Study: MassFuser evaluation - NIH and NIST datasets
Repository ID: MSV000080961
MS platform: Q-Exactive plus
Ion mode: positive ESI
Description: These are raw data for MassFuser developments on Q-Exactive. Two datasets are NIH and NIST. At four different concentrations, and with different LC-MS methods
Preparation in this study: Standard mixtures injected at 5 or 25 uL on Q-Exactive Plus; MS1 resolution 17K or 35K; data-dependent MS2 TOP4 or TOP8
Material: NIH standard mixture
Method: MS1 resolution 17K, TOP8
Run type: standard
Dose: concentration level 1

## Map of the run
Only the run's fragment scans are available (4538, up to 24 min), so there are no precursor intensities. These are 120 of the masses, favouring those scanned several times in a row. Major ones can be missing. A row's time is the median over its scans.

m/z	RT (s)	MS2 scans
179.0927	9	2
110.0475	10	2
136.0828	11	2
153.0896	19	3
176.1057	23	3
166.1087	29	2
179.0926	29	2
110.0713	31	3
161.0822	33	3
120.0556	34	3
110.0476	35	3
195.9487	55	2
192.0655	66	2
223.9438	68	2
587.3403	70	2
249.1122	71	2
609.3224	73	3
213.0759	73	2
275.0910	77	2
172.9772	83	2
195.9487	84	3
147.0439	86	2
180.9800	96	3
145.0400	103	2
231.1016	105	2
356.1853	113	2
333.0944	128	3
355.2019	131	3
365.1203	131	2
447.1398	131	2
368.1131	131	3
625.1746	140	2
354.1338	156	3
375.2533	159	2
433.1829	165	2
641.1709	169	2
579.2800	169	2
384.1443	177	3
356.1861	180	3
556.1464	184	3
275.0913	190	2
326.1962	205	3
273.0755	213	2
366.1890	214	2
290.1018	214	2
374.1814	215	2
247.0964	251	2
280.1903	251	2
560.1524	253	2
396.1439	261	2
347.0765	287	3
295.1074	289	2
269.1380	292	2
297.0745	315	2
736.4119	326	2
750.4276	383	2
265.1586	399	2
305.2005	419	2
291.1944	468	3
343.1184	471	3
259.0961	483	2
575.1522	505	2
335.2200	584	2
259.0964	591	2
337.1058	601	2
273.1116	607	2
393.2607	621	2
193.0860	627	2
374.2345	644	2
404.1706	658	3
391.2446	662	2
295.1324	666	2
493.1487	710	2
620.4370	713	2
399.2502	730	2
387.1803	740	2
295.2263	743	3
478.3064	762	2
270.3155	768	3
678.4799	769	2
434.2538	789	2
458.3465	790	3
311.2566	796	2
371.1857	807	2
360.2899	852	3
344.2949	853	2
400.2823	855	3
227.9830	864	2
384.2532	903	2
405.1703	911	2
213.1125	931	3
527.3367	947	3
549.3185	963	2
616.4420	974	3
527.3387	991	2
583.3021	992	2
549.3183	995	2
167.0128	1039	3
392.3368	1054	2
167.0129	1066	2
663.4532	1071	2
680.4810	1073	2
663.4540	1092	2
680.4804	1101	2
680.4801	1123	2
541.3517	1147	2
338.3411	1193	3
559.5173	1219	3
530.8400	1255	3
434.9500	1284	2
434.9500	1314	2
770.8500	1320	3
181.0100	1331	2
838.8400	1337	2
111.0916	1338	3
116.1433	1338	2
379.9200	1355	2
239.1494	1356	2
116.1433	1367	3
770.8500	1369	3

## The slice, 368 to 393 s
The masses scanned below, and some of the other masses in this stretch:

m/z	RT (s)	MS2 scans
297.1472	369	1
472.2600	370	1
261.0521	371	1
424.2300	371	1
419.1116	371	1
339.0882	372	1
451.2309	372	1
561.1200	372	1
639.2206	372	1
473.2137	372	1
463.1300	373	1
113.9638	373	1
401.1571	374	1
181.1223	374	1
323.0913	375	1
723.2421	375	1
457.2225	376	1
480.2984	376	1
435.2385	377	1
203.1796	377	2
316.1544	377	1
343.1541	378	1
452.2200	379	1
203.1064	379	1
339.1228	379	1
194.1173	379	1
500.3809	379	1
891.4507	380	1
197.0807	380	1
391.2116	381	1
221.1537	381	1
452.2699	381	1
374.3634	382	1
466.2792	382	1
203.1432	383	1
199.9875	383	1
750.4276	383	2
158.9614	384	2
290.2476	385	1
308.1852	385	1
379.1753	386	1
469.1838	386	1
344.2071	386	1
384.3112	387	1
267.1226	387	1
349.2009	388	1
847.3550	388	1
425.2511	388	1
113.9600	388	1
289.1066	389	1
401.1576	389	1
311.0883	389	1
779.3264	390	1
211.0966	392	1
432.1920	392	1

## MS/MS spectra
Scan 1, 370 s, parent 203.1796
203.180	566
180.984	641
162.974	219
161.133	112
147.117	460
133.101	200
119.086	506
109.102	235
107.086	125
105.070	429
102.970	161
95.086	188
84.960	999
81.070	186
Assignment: Ion formula C15H23+; adduct and structure open.
Fragment ions:
81.070 = C6H9+
95.086 = C7H11+
105.070 = C8H9+ (loss of C7H14)
107.086 = C8H11+ (loss of C7H12)
109.102 = C8H13+ (loss of C7H10)
119.086 = C9H11+ (loss of C6H12)
133.101 = C10H13+ (loss of C5H10)
147.117 = C11H15+ (loss of C4H8)
161.133 = C12H17+ (loss of C3H6)
203.180 = C15H23+ precursor

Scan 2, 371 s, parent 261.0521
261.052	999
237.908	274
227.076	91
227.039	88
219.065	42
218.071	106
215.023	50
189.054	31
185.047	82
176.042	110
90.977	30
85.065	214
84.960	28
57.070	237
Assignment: Reads as inorganic or metal-containing ion. This scan alone may not settle the call.

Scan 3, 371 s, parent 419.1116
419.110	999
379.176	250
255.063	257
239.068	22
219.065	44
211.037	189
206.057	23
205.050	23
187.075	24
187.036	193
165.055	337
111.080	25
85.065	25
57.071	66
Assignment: [M+Na]+ of C22H20O7; a weak lead is CC=CC1=CC2=CC(=O)C(C)(OC(=O)c3c(C)cc(O)cc3OC)C(=O)C2=CO1 or something close to it. Class: Azaphilones.
Fragment ions:
57.071 = C4H9+
85.065 = C5H9O+
111.080 = C7H11O+
165.055 = C9H9O3+
187.036 = C9H8NaO3+
187.075 = C12H11O2+
205.050 = C11H9O4+
211.037 = C11H8NaO3+
219.065 = C12H11O4+
239.068 = C13H12NaO3+
255.063 = C13H12NaO4+
419.110 = C22H20NaO7+ precursor
Structure candidates for C22H20O7 [M+Na]+, most likely first:
CC=CC1=CC2=CC(=O)C(C)(OC(=O)c3c(C)cc(O)cc3OC)C(=O)C2=CO1 (0.33)
not listed (0.67)

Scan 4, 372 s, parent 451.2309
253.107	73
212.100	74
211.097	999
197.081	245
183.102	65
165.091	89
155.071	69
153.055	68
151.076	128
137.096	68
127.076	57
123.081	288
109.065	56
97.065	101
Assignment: Low-mass fragments fit 165.091 C10H13O2+, 155.071 C8H11O3+, 153.055 C8H9O3+, 137.096 C9H13O+, 127.076 C7H11O2+, 123.081 C8H11O+, 109.065 C7H9O+, 97.065 C6H9O+. Formula candidates: C24H35O8+ 0.12. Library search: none.

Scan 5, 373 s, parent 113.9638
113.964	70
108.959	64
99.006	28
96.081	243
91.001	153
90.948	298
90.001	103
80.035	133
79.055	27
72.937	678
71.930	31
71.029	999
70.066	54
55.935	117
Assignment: No confident formula. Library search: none.

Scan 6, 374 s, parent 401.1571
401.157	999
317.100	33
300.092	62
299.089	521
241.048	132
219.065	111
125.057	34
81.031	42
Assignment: [M+Na]+ of C20H26O7; best candidate, uncertain: COc1cc2oc(=O)ccc2cc1C(OC(=O)CC(C)C)C(O)C(C)(C)O. Class: Coumarins and derivatives.
Fragment ions:
81.031 = C3H6NaO+
125.057 = C5H10NaO2+
219.065 = C12H11O4+
241.048 = C12H10NaO4+
299.089 = C15H16NaO5+
317.100 = C15H18NaO6+ (loss of C5H8O)
401.157 = C20H26NaO7+ precursor
Structure candidates for C20H26O7 [M+Na]+, most likely first:
COc1cc2oc(=O)ccc2cc1C(OC(=O)CC(C)C)C(O)C(C)(C)O (0.53)
COc1cc2oc(=O)ccc2cc1C(O)C(OC(=O)CC(C)C)C(C)(C)O (0.17)
CCC(C)C(=O)OC(C(O)c1cc2ccc(=O)oc2cc1OC)C(C)(C)O (0.03)
not listed (0.27)

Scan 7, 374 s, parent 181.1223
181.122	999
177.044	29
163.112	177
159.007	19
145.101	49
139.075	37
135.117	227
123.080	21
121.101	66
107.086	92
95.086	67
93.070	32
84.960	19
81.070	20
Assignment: [M+H]+ of C11H16O2, probably Dihydroactinidiolide, CC1(C)CCCC2(C)OC(=O)C=C12. Class: Benzofurans.
Fragment ions:
81.070 = C6H9+
93.070 = C7H9+ (loss of C4H8O2)
95.086 = C7H11+ (loss of C4H6O2)
107.086 = C8H11+ (loss of C3H6O2)
121.101 = C9H13+ (loss of C2H4O2)
123.080 = C8H11O+ (loss of C3H6O)
135.117 = C10H15+ (loss of CH2O2)
139.075 = C8H11O2+ (loss of C3H6)
145.101 = C11H13+ (loss of 2 H2O)
163.112 = C11H15O+ (loss of H2O)
181.122 = C11H17O2+ precursor
Structure candidates for C11H16O2 [M+H]+, most likely first:
Dihydroactinidiolide, CC1(C)CCCC2(C)OC(=O)C=C12 (0.82)
not listed (0.18)

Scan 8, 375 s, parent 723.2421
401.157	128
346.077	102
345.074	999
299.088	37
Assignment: Formula candidates: C39H40NaO12+ 0.16. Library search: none.

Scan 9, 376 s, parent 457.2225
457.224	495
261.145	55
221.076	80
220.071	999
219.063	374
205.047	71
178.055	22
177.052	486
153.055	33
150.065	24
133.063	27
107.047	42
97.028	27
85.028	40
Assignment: C24H34NaO7+; most likely C24H34O7 as [M+Na]+. No structure assigned.
Fragment ions:
107.047 = C5H8NaO+
177.052 = C8H10NaO3+
205.047 = C9H10NaO4+
219.063 = C10H12NaO4+
220.071 = C10H13NaO4+•
261.145 = C14H22NaO3+
457.224 = C24H34NaO7+ precursor
Structure candidates for C24H34O7 [M+Na]+, most likely first:
Penicyrone B, COc1c(C)c(C(C)(O)C=C(C)C(O)C(C)=CC2(C)OC(C)C3(C)OC23)oc(=O)c1C (0.23)
Verrucosidinol, COc1c(C)c(C(C)(O)C(O)C(C)=CC(C)=CC2(C)OC(C)C3(C)OC23)oc(=O)c1C (0.12)
Methyl norpenicyrone, COc1cc(=O)oc(C(C)(O)C=C(C)C(OC)C(C)=CC2(C)OC(C)C3(C)OC23)c1C (0.05)
not listed (0.60)

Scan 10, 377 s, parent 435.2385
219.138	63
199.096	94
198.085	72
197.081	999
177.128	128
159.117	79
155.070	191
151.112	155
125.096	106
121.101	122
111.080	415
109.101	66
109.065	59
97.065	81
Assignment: Likely Penicyrone B, COc1c(C)c(C(C)(O)C=C(C)C(O)C(C)=CC2(C)OC(C)C3(C)OC23)oc(=O)c1C or a close isomer (C24H34O7, [M+H]+).
Fragment ions:
97.065 = C6H9O+
109.065 = C7H9O+
109.101 = C8H13+
111.080 = C7H11O+
121.101 = C9H13+
125.096 = C8H13O+
151.112 = C10H15O+
155.070 = C8H11O3+
159.117 = C12H15+
177.128 = C12H17O+
197.081 = C10H13O4+
199.096 = C10H15O4+
219.138 = C14H19O2+
Structure candidates for C24H34O7 [M+H]+, most likely first:
Penicyrone B, COc1c(C)c(C(C)(O)C=C(C)C(O)C(C)=CC2(C)OC(C)C3(C)OC23)oc(=O)c1C (0.07)
Verrucosidinol, COc1c(C)c(C(C)(O)C(O)C(C)=CC(C)=CC2(C)OC(C)C3(C)OC23)oc(=O)c1C (0.06)
not listed (0.87)

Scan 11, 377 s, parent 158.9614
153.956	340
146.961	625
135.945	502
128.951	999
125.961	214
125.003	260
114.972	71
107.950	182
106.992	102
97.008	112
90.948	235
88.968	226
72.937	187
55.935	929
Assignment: Reads as salt cluster ion.

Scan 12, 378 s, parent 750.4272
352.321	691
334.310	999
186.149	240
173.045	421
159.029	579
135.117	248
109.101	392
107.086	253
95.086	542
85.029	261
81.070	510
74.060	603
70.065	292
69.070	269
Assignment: Ion formula probably C36H64NO15+.
Fragment ions:
69.070 = C5H9+
70.065 = C4H8N+
74.060 = C3H8NO+
81.070 = C6H9+
85.029 = C4H5O2+
95.086 = C7H11+
107.086 = C8H11+
109.101 = C8H13+
135.117 = C10H15+
159.029 = C6H7O5+
173.045 = C7H9O5+
186.149 = C10H20NO2+
334.310 = C22H40NO+
352.321 = C22H42NO2+

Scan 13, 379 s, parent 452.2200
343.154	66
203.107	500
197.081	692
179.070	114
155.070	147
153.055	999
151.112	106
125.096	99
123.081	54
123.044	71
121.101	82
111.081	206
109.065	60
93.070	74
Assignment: Low-mass fragments fit 155.070 C8H11O3+, 153.055 C8H9O3+, 151.112 C10H15O+, 125.096 C8H13O+, 123.081 C8H11O+, 123.044 C7H7O2+, 121.101 C9H13+, 111.081 C7H11O+, 109.065 C7H9O+, 93.070 C7H9+. No confident formula. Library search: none.

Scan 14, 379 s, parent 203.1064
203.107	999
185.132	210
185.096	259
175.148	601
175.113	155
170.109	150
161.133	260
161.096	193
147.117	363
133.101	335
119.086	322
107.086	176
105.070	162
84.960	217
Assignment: Ion formula C13H15O2+; adduct and structure open. May be an in-source fragment.
Fragment ions:
105.070 = C8H9+ (loss of C5H6O2)
107.086 = C8H11+ (loss of C5H4O2)
119.086 = C9H11+ (loss of C4H4O2)
133.101 = C10H13+ (loss of C3H2O2)
147.117 = C11H15+ (loss of C2O2)
161.096 = C11H13O+ (loss of C2H2O)
175.113 = C12H15O+ (loss of CO)
185.096 = C13H13O+ (loss of H2O)
203.107 = C13H15O2+ precursor

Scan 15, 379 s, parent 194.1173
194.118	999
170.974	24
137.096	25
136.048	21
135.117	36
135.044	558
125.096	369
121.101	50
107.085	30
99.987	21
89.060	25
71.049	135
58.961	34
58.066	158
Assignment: C11H16NO2+; most likely C11H16NO2 as [M]+. No structure assigned.
Fragment ions:
58.066 = C3H8N+
71.049 = C4H7O+
107.085 = C8H11+ (loss of C3H5NO2)
121.101 = C9H13+ (loss of C2H3NO2)
125.096 = C8H13O+ (loss of C3H3NO)
135.044 = C8H7O2+ (loss of C3H9N)
135.117 = C10H15+ (loss of CHNO2)
137.096 = C9H13O+ (loss of C2H3NO)
194.118 = C11H16NO2+ precursor
Structure candidates for C11H16NO2 [M]+, most likely first:
(4-carboxyphenyl)methyl-trimethylazanium, C[N+](C)(C)Cc1ccc(C(=O)O)cc1 (0.45)
(3-carboxyphenyl)methyl-trimethylazanium, C[N+](C)(C)Cc1cccc(C(=O)O)c1 (0.06)
not listed (0.49)

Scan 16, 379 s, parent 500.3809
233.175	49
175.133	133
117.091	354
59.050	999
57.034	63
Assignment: [M+NH4]+ of C24H50O9, probably PPG (8), CC(O)COC(C)COC(C)COC(C)COC(C)COC(C)COC(C)COC(C)CO. Class: Organooxygen compounds.
Fragment ions:
57.034 = C3H5O+
59.050 = C3H7O+
117.091 = C6H13O2+
175.133 = C9H19O3+
233.175 = C12H25O4+
Structure candidates for C24H50O9 [M+NH4]+, most likely first:
PPG (8), CC(O)COC(C)COC(C)COC(C)COC(C)COC(C)COC(C)COC(C)CO (0.72)
CC(O)COC(C)COC(C)COC(C)COCC(C)OCC(C)OCC(C)OCC(C)O (0.06)
not listed (0.22)

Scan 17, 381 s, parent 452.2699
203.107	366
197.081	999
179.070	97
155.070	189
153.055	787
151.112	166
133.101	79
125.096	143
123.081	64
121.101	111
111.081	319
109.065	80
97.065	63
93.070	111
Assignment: Low-mass fragments fit 155.070 C8H11O3+, 153.055 C8H9O3+, 151.112 C10H15O+, 133.101 C10H13+, 125.096 C8H13O+, 123.081 C8H11O+, 121.101 C9H13+, 111.081 C7H11O+, 109.065 C7H9O+, 97.065 C6H9O+, 93.070 C7H9+. No confident formula. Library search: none.

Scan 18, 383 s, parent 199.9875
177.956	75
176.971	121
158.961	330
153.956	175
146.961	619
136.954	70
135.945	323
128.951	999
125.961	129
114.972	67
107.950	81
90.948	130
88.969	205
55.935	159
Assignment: Reads as inorganic or metal-containing ion.

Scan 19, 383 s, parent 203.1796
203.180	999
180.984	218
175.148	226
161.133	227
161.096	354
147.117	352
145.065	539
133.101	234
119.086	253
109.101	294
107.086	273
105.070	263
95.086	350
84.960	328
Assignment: Ion formula C15H23+; adduct and structure open.
Fragment ions:
95.086 = C7H11+
105.070 = C8H9+ (loss of C7H14)
107.086 = C8H11+ (loss of C7H12)
109.101 = C8H13+ (loss of C7H10)
119.086 = C9H11+ (loss of C6H12)
133.101 = C10H13+ (loss of C5H10)
147.117 = C11H15+ (loss of C4H8)
161.133 = C12H17+ (loss of C3H6)
175.148 = C13H19+ (loss of C2H4)
203.180 = C15H23+ precursor

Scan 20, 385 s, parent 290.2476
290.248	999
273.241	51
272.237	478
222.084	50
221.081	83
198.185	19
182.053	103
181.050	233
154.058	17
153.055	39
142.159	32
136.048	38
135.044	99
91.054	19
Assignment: [M+H]+ of C19H31NO; best candidate, uncertain: Preubetain B, CCCCCCCC1CC(O)C(Cc2ccccc2)N1C.

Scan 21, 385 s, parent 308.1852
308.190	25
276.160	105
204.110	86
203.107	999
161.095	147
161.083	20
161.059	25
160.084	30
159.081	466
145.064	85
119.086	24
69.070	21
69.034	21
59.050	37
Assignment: Losses from the precursor: CH4O to 276.160. Formula candidates: C17H26NO4+ 0.85. Under C17H26NO4+: peaks explained: 276.160 C16H22NO3+, 203.107 C13H15O2+, 161.095 C11H13O+, 159.081 C11H11O+, 145.064 C10H9O+. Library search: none.

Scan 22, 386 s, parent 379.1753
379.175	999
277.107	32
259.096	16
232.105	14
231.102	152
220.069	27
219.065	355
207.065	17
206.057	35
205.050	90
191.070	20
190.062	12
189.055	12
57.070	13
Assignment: Level 3: C20H26O7 | [M+H]+ | [2,3-dihydroxy-1-(7-methoxy-2-oxochromen-6-yl)-3-methylbutyl] 3-methylbutanoate [IIN-based: Match] or isomer | COc1cc2oc(=O)ccc2cc1C(OC(=O)CC(C)C)C(O)C(C)(C)O.
Fragment ions:
57.070 = C4H9+
189.055 = C11H9O3+
191.070 = C11H11O3+
205.050 = C11H9O4+
207.065 = C11H11O4+
219.065 = C12H11O4+
231.102 = C14H15O3+
259.096 = C15H15O4+
277.107 = C15H17O5+
379.175 = C20H27O7+ precursor

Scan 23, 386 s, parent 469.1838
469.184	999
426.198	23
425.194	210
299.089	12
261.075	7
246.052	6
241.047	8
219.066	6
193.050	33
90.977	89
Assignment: C24H30NaO8+; most likely C24H30O8 as [M+Na]+. No structure assigned.
Fragment ions:
193.050 = C10H9O4+
299.089 = C15H16NaO5+
425.194 = C23H30NaO6+ (loss of CO2)
469.184 = C24H30NaO8+ precursor

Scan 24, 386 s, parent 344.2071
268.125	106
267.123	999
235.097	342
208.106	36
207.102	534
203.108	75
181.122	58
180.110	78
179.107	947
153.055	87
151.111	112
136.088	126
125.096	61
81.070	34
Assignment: Low-mass fragments fit 153.055 C8H9O3+, 125.096 C8H13O+. Formula candidates: C17H30NO6+ 0.37. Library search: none.

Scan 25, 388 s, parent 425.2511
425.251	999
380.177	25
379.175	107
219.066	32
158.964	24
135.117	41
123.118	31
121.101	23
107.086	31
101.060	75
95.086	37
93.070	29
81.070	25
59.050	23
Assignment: Low-mass fragments fit 135.117 C10H15+, 121.101 C9H13+, 107.086 C8H11+, 101.060 C5H9O2+, 95.086 C7H11+, 93.070 C7H9+, 81.070 C6H9+, 59.050 C3H7O+. No confident formula. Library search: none.

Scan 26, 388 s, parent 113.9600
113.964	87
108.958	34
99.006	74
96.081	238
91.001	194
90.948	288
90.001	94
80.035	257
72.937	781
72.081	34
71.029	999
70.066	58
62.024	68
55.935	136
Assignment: No confident formula. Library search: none.

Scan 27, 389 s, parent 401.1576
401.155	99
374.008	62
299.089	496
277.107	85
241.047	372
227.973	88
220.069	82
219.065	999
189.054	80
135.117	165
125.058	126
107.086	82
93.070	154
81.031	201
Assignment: Comes out with scan 22, and together they fit one molecule, C20H26O7, as [M+H]+ there and [M+Na]+ here. Without that clue: [M+Na]+ of C20H26O7; best candidate, uncertain: COc1cc2oc(=O)ccc2cc1C(OC(=O)CC(C)C)C(O)C(C)(C)O. Class: Coumarins and derivatives.
Fragment ions:
81.031 = C3H6NaO+
93.070 = C7H9+
107.086 = C8H11+
125.058 = C5H10NaO2+
135.117 = C10H15+
189.054 = C11H9O3+
219.065 = C12H11O4+
241.047 = C12H10NaO4+
277.107 = C15H17O5+
299.089 = C15H16NaO5+
401.155 = C20H26NaO7+ precursor
Structure candidates for C20H26O7 [M+Na]+, most likely first:
COc1cc2oc(=O)ccc2cc1C(OC(=O)CC(C)C)C(O)C(C)(C)O (0.54)
COc1cc2oc(=O)ccc2cc1C(O)C(OC(=O)CC(C)C)C(C)(C)O (0.05)
not listed (0.41)

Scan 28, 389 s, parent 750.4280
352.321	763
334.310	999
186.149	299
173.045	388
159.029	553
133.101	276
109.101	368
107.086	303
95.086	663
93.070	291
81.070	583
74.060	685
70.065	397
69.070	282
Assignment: Ion formula probably C36H64NO15+.
Fragment ions:
69.070 = C5H9+
70.065 = C4H8N+
74.060 = C3H8NO+
81.070 = C6H9+
93.070 = C7H9+
95.086 = C7H11+
107.086 = C8H11+
109.101 = C8H13+
133.101 = C10H13+
159.029 = C6H7O5+
173.045 = C7H9O5+
186.149 = C10H20NO2+
334.310 = C22H40NO+
352.321 = C22H42NO2+

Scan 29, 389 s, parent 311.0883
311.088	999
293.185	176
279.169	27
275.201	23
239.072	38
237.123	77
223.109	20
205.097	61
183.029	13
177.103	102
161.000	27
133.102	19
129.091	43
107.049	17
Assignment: Ion formula C16H16NaO5+; adduct and structure open. Another ion of the same compound would help confirm this.

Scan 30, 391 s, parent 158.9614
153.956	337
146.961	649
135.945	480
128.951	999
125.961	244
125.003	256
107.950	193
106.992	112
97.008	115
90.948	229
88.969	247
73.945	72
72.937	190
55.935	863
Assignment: Reads as salt cluster ion.

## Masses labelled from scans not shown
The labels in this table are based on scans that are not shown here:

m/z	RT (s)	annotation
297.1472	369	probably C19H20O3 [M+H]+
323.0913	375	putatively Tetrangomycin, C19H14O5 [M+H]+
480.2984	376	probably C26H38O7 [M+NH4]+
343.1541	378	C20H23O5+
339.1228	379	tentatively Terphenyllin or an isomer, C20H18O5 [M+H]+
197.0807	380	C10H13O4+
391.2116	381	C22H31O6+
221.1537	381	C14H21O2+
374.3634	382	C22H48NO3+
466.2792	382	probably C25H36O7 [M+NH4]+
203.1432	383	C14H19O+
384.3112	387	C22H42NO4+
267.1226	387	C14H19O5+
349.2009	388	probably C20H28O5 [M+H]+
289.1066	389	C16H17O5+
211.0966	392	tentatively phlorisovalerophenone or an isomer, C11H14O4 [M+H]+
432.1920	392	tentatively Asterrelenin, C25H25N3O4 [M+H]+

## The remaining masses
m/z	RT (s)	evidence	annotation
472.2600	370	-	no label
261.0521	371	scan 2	probably an inorganic or metal-containing ion
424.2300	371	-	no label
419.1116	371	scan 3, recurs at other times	tentatively CC=CC1=CC2=CC(=O)C(C)(OC(=O)c3c(C)cc(O)cc3OC)C(=O)C2=CO1 or an isomer, C22H20O7 [M+Na]+ (perhaps background, or a peak's tail)
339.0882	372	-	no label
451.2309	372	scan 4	no label
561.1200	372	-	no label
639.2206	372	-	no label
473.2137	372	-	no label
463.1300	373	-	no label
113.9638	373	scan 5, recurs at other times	no label (perhaps background, or a peak's tail)
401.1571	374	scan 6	tentatively COc1cc2oc(=O)ccc2cc1C(OC(=O)CC(C)C)C(O)C(C)(C)O, C20H26O7 [M+Na]+
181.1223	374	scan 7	likely Dihydroactinidiolide, C11H16O2 [M+H]+
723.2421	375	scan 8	no label
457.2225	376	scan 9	probably C24H34O7 [M+Na]+
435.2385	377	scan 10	likely Penicyrone B or an isomer, C24H34O7 [M+H]+
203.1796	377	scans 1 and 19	C15H23+
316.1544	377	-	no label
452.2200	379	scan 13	no label
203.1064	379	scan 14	C13H15O2+
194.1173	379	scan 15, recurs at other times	probably C11H16NO2 [M]+ (perhaps background, or a peak's tail)
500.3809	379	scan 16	likely PPG (8), C24H50O9 [M+NH4]+, usually a lab contaminant
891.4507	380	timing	probably [2M+Na]+ of the molecule that gives 435.2385 (likely Penicyrone B or an isomer)
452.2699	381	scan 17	no label
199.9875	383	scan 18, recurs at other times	probably an inorganic or metal-containing ion (perhaps background, or a peak's tail)
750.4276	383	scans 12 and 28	tentatively C36H64NO15+
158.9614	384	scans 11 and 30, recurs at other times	probably a salt cluster ion (perhaps background, or a peak's tail)
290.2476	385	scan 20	tentatively Preubetain B, C19H31NO [M+H]+
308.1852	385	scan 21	no label
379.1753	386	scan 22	tentatively [2,3-dihydroxy-1-(7-methoxy-2-oxochromen-6-yl)-3-methylbutyl] 3-methylbutanoate [IIN-based: Match] or an isomer, C20H26O7 [M+H]+
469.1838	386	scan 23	probably C24H30O8 [M+Na]+
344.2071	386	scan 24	no label
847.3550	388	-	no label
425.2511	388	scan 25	no label
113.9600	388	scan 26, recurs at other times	no label (perhaps background, or a peak's tail)
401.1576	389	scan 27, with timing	tentatively COc1cc2oc(=O)ccc2cc1C(OC(=O)CC(C)C)C(O)C(C)(C)O, C20H26O7 [M+Na]+, though it may just be [M+Na]+ of the molecule that gives 379.1753 (C20H26O7)
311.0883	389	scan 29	probably C16H16NaO5+
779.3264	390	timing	probably [2M+Na]+ of the molecule that gives 379.1753 (C20H26O7)

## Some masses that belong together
- At 377 s, 2 masses probably come from one molecule, likely Penicyrone B or an isomer (C24H34O7): 435.2385 [M+H]+ and 891.4507 [2M+Na]+.
- At 386 s, 2 masses probably come from one molecule, tentatively [2,3-dihydroxy-1-(7-methoxy-2-oxochromen-6-yl)-3-methylbutyl] 3-methylbutanoate [IIN-based: Match] or an isomer (C20H26O7): 379.1753 [M+H]+ and 779.3264 [2M+Na]+.